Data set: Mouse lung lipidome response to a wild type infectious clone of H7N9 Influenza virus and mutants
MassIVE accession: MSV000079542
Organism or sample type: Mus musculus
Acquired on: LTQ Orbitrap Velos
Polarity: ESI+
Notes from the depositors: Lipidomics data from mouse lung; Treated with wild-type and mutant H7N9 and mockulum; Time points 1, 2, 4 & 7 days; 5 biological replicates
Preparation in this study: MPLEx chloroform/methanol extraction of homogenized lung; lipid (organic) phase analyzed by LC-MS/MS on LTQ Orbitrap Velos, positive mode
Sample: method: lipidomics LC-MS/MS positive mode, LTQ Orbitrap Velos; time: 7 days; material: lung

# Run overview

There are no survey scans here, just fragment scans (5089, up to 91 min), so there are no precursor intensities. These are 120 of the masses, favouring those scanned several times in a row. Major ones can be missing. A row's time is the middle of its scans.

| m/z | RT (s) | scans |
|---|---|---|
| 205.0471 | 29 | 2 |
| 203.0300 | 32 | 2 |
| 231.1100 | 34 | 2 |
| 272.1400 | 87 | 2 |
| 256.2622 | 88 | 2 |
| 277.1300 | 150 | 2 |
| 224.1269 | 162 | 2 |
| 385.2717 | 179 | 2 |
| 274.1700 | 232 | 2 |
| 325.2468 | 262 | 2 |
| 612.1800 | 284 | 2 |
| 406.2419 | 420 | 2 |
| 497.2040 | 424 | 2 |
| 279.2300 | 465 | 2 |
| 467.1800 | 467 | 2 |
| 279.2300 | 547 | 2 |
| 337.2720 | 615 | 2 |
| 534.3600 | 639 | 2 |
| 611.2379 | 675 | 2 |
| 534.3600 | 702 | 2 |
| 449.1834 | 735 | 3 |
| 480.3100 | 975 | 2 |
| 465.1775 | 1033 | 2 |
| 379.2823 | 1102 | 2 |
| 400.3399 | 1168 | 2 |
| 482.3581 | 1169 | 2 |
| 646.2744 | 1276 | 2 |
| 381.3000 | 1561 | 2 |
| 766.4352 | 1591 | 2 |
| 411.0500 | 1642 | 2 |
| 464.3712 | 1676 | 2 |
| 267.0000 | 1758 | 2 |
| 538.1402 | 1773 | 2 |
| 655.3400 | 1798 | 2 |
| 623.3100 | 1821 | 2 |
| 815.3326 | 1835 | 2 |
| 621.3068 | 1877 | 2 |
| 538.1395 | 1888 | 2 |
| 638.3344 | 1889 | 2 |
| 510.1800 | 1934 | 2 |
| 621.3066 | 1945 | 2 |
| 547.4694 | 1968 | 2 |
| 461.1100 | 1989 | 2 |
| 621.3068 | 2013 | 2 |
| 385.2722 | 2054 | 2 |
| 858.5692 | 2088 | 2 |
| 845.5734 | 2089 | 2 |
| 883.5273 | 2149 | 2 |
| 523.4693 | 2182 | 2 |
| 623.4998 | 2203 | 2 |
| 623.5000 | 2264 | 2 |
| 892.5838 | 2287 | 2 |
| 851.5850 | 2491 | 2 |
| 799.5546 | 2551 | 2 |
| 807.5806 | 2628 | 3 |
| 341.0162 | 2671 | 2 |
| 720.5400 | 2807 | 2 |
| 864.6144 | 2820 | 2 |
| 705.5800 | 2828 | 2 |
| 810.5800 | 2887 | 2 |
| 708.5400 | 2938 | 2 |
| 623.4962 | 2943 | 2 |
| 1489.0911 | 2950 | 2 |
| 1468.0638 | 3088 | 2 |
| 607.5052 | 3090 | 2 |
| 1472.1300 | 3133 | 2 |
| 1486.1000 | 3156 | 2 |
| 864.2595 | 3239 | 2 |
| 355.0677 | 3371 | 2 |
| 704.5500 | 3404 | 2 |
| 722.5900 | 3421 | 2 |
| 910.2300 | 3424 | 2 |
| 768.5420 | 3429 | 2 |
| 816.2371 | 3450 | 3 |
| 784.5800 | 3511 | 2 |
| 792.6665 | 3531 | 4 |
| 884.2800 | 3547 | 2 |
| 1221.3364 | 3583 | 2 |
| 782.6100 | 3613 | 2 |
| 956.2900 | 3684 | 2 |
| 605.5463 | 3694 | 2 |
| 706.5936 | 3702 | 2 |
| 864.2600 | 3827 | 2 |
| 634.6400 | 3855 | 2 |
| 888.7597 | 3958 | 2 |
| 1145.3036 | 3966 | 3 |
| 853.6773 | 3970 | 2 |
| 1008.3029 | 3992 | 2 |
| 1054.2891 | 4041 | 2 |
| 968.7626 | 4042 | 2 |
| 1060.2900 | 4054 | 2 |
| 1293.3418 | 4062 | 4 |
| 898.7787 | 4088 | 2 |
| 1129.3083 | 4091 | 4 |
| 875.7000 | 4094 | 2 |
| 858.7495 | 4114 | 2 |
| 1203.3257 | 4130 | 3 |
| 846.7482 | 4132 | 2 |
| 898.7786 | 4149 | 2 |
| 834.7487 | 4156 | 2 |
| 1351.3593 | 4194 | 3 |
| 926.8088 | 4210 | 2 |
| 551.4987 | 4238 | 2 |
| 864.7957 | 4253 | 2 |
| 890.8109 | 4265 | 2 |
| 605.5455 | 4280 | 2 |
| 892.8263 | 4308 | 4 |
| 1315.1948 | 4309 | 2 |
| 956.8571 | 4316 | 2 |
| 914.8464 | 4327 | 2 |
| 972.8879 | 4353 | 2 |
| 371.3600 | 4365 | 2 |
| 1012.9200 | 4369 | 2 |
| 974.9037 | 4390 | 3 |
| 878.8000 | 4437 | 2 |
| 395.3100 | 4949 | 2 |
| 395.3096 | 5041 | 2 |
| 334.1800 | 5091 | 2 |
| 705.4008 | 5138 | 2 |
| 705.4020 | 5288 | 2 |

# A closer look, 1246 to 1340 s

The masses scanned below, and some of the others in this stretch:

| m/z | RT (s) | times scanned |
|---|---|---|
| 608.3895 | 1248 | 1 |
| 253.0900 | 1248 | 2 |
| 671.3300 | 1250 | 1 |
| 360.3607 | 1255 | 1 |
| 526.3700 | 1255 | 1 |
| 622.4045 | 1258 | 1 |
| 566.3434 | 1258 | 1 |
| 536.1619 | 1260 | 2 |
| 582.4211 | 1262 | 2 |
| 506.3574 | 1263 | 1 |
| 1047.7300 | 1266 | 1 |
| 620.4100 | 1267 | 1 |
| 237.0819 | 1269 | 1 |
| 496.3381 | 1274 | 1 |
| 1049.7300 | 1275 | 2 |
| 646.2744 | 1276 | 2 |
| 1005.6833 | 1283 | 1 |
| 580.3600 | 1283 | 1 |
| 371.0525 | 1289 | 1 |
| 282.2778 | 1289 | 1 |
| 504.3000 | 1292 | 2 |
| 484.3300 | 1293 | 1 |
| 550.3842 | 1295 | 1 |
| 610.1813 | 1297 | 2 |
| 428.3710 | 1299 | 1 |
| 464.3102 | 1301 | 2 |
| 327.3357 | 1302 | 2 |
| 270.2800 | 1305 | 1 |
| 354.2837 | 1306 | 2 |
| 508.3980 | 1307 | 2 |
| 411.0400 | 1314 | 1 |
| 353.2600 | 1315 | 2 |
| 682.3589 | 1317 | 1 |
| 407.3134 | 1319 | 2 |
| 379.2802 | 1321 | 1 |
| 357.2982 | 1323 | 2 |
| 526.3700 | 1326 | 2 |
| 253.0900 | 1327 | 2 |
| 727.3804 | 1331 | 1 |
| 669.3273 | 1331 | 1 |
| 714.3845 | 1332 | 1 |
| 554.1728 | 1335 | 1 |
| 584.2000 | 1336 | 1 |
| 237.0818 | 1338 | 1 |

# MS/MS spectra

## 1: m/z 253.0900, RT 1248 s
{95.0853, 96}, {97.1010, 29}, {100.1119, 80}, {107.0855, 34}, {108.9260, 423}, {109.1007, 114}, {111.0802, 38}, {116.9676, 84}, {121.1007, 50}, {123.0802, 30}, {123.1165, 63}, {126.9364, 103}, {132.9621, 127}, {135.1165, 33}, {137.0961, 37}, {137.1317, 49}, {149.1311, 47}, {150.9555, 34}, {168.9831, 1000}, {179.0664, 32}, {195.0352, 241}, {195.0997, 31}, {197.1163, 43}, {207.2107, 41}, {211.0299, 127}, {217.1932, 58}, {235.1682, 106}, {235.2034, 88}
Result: By mass alone: 123.1165 C9H15+, 109.1007 C8H13+, 95.0853 C7H11+.

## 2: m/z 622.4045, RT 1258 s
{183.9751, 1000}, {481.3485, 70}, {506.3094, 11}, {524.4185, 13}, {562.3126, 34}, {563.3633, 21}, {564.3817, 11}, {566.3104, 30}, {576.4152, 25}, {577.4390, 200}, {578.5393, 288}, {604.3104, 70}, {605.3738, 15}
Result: Tentative formulas, best first: C31H61NO9P+, score 0.26.

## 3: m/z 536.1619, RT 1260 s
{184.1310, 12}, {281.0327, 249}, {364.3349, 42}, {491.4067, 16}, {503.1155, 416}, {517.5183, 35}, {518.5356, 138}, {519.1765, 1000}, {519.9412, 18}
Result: Reads as siloxane background ion. A better scan would help confirm this. Confidence 0.93.

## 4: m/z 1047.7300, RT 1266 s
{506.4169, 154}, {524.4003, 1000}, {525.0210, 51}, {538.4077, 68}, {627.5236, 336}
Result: Ion formula C52H109N2O14P2+; adduct and structure open. A better scan would help confirm this. Some main peaks are unassigned, so the spectrum may be mixed.

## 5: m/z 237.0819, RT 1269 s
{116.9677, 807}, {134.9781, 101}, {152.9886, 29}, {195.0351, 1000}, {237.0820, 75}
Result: Reads as inorganic or metal-containing ion. Confidence 0.93.

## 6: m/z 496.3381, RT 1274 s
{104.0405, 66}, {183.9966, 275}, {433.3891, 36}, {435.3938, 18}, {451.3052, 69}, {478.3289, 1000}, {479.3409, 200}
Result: Best ion formula, uncertain: C24H51NO7P+. A better scan would help confirm this. Confidence 0.84.
Annotated peaks: 478.3289 C24H49NO6P+ (loss of H2O)

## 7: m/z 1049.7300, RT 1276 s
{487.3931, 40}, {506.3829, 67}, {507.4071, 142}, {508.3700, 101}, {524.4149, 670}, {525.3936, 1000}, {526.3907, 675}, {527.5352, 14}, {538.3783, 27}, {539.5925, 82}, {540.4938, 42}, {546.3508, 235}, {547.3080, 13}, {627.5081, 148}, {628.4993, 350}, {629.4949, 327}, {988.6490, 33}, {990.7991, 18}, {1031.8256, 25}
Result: Best ion formula, uncertain: C52H109N2O14P2+. What was isolated is the M+2 isotope of that ion.

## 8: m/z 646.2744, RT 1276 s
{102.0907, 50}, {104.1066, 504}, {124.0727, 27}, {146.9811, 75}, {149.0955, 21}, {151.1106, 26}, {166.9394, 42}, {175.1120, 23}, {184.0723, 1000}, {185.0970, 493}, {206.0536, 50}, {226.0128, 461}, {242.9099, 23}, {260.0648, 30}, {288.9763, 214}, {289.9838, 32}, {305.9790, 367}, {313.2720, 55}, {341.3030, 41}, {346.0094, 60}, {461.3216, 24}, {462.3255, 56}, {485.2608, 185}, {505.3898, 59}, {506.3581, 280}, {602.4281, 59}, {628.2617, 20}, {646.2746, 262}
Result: By mass alone: 104.1066 C5H14NO+. Tentative formulas, best first: C28H50NNaO10PS+, score 0.12.

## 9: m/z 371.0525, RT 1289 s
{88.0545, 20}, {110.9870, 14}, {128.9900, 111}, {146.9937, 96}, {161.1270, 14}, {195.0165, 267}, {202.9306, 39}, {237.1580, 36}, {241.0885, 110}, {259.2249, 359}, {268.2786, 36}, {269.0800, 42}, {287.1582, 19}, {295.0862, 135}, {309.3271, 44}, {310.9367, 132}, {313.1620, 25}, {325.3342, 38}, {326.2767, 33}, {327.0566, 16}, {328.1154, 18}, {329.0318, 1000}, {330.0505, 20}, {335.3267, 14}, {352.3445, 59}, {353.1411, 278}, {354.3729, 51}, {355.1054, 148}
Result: Reads as metal adduct ion. A better scan would help confirm this. Confidence 0.73.

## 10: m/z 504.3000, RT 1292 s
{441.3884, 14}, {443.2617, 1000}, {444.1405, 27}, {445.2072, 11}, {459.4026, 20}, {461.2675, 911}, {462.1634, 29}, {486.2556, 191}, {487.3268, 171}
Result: Ion formula C23H48NNaO7P+; adduct and structure open. A better scan would help confirm this. Some main peaks are unassigned, so the spectrum may be mixed.

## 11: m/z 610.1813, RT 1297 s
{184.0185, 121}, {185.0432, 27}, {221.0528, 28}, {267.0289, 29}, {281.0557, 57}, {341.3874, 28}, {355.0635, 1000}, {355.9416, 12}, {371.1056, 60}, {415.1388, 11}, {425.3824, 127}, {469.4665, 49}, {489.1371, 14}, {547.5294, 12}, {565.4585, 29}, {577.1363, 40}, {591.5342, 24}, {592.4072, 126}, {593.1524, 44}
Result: Reads as siloxane background ion. A better scan would help confirm this. Confidence 0.93.

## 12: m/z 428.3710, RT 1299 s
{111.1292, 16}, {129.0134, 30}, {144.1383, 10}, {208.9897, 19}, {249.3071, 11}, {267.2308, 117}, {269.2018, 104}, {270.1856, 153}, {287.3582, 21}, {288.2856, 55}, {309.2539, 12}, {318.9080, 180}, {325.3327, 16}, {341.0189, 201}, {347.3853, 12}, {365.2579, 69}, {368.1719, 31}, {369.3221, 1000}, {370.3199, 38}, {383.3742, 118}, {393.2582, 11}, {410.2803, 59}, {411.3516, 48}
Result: Best ion formula, uncertain: C25H50NO4+. Confidence 0.76.
Annotated peaks: 267.2308 C17H31O2+ (loss of C8H19NO2)

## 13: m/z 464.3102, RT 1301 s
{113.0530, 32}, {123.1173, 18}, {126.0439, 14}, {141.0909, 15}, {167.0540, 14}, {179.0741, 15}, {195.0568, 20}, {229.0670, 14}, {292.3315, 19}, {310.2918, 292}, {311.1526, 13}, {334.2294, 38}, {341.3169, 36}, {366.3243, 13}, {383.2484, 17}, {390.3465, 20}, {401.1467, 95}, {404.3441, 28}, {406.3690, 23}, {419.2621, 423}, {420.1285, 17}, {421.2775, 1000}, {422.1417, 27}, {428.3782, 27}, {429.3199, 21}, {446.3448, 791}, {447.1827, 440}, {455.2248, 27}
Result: Ion formula C23H47NO6P+; adduct and structure open. A better scan would help confirm this. Some main peaks are unassigned, so the spectrum may be mixed.

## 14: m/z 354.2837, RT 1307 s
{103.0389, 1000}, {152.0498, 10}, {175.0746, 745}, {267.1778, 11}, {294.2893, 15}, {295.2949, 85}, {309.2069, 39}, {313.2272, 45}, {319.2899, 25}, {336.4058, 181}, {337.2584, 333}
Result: Neutral losses: NH3 to 337.2584. By mass alone: 103.0389 C4H7O3+.

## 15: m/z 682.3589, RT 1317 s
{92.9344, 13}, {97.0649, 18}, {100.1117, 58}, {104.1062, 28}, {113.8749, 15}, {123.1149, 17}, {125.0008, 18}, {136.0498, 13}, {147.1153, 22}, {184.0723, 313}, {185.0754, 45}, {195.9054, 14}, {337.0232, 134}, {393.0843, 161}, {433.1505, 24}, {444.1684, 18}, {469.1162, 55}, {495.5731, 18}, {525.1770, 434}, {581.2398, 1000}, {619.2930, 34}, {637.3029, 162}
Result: Neutral losses: C2H7N to 637.3029. By mass alone: 100.1117 C6H14N+.

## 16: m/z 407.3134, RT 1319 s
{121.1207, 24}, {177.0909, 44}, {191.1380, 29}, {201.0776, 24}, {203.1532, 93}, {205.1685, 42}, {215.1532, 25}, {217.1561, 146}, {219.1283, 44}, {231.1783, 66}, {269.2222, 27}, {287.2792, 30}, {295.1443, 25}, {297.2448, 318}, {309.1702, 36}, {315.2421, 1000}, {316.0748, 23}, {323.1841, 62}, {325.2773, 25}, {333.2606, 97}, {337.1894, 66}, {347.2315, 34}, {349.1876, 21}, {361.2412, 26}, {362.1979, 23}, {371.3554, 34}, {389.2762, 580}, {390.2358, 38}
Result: Ion formula C25H43O4+; adduct and structure open. A better scan would help confirm this. Some main peaks are unassigned, so the spectrum may be mixed.

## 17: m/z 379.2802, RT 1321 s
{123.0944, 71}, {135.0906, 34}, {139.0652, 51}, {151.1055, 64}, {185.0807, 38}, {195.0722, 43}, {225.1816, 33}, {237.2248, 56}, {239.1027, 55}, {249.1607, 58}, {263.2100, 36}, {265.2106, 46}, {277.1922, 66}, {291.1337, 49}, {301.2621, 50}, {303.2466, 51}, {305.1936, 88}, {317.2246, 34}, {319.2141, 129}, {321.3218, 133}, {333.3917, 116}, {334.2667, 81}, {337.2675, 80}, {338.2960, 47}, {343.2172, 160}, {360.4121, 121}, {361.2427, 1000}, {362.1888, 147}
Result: Ion formula C21H40NaO4+; adduct and structure open. This ion alone may not settle the call.

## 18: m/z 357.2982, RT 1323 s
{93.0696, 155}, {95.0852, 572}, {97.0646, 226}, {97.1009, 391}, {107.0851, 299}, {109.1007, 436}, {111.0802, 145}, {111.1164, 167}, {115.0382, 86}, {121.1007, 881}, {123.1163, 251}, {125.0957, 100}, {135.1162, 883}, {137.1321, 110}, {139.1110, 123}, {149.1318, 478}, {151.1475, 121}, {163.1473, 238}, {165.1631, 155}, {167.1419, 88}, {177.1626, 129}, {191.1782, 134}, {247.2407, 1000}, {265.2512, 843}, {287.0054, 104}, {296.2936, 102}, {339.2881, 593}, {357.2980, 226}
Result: MG 18:1, C21H40O4, [M+H]+ (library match). Double-bond position and branching are not determined. Belongs to monoacylglycerol.
Annotated peaks: 357.2980 precursor; 339.2881 C21H39O3+ (loss of H2O); 265.2512 C18H33O+ (loss of C3H8O3); 247.2407 C18H31+; 191.1782 C14H23+; 177.1626 C13H21+; 167.1419 C11H19O+ (loss of C10H22O3); 165.1631 C12H21+ (loss of C9H20O4); 163.1473 C12H19+; 151.1475 C11H19+; 149.1318 C11H17+; 139.1110 C9H15O+; 137.1321 C10H17+; 135.1162 C10H15+; 125.0957 C8H13O+; 123.1163 C9H15+; 121.1007 C9H13+; 111.1164 C8H15+; 111.0802 C7H11O+; 109.1007 C8H13+; 107.0851 C8H11+; 97.1009 C7H13+; 97.0646 C6H9O+; 95.0852 C7H11+; 93.0696 C7H9+

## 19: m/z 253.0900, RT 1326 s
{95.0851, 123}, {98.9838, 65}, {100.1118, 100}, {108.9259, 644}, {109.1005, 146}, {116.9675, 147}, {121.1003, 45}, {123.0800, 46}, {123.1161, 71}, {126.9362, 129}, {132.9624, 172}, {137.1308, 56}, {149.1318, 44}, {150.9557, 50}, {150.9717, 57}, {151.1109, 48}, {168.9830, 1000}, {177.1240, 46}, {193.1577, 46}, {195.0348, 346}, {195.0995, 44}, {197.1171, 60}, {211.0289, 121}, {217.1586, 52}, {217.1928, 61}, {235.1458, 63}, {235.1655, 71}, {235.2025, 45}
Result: By mass alone: 123.1161 C9H15+, 109.1005 C8H13+, 95.0851 C7H11+.

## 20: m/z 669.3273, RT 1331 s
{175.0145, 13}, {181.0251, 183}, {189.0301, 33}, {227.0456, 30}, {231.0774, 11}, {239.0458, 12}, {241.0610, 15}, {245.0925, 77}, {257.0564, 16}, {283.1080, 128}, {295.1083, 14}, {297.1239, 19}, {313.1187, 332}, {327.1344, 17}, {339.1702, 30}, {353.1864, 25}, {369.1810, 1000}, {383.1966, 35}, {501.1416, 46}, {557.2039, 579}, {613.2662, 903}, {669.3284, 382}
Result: Neutral losses: C4H8 to 613.2662. Tentative formulas, best first: C41H46N2NaO5+, score 0.12.

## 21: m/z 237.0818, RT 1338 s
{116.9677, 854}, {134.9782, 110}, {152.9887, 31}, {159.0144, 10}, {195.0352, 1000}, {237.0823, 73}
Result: Reads as inorganic or metal-containing ion. Confidence 0.93.

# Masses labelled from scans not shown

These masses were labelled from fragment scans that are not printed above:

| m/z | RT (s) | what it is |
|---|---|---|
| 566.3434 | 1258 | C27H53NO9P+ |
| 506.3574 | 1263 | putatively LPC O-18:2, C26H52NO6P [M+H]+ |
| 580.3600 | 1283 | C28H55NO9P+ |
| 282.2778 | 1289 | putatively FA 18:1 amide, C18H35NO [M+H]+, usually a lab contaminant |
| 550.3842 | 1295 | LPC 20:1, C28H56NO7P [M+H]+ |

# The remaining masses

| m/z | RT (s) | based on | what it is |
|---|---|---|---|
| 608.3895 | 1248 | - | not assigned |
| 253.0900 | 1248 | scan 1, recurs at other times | not assigned (perhaps background, or a peak's tail) |
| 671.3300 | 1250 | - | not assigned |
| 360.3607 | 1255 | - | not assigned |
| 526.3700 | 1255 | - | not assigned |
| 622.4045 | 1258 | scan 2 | not assigned |
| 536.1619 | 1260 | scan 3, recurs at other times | probably a siloxane background ion (perhaps background, or a peak's tail) |
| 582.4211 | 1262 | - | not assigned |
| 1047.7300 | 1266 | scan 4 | probably C52H109N2O14P2+ (the spectrum may be mixed) |
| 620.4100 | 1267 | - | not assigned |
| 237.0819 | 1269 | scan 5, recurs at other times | probably an inorganic or metal-containing ion (perhaps background, or a peak's tail) |
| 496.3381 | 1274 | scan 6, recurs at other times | tentatively C24H51NO7P+ (perhaps background, or a peak's tail) |
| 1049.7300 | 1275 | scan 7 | perhaps an isotope peak of C52H109N2O14P2+ |
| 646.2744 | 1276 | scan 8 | not assigned |
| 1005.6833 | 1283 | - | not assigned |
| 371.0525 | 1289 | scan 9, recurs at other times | probably a metal adduct ion (perhaps background, or a peak's tail) |
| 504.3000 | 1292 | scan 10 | probably C23H48NNaO7P+ (the spectrum may be mixed) |
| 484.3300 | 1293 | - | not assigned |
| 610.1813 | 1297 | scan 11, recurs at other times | probably a siloxane background ion (perhaps background, or a peak's tail) |
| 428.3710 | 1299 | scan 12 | tentatively C25H50NO4+ |
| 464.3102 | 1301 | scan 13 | probably C23H47NO6P+ (the spectrum may be mixed) |
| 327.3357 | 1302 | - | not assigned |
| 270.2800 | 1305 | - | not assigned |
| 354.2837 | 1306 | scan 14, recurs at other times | not assigned (perhaps background, or a peak's tail) |
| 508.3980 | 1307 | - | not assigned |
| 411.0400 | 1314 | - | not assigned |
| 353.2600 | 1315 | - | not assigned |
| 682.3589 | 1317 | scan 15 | not assigned |
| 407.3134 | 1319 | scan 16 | probably C25H43O4+ (the spectrum may be mixed) |
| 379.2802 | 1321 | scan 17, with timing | probably [M+Na]+ of the molecule that gives 357.2982 (putatively MG 18:1) |
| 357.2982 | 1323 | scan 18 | putatively MG 18:1, C21H40O4 [M+H]+ |
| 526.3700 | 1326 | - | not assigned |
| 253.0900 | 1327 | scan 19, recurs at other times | not assigned (perhaps background, or a peak's tail) |
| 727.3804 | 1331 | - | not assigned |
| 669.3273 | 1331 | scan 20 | not assigned |
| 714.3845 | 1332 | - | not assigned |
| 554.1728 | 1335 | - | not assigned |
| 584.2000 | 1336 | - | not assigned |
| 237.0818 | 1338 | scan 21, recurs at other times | probably an inorganic or metal-containing ion (perhaps background, or a peak's tail) |

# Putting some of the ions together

- At 1323 s, 2 masses probably come from one molecule, putatively MG 18:1 (C21H40O4): 357.2982 [M+H]+ and 379.2802 [M+Na]+.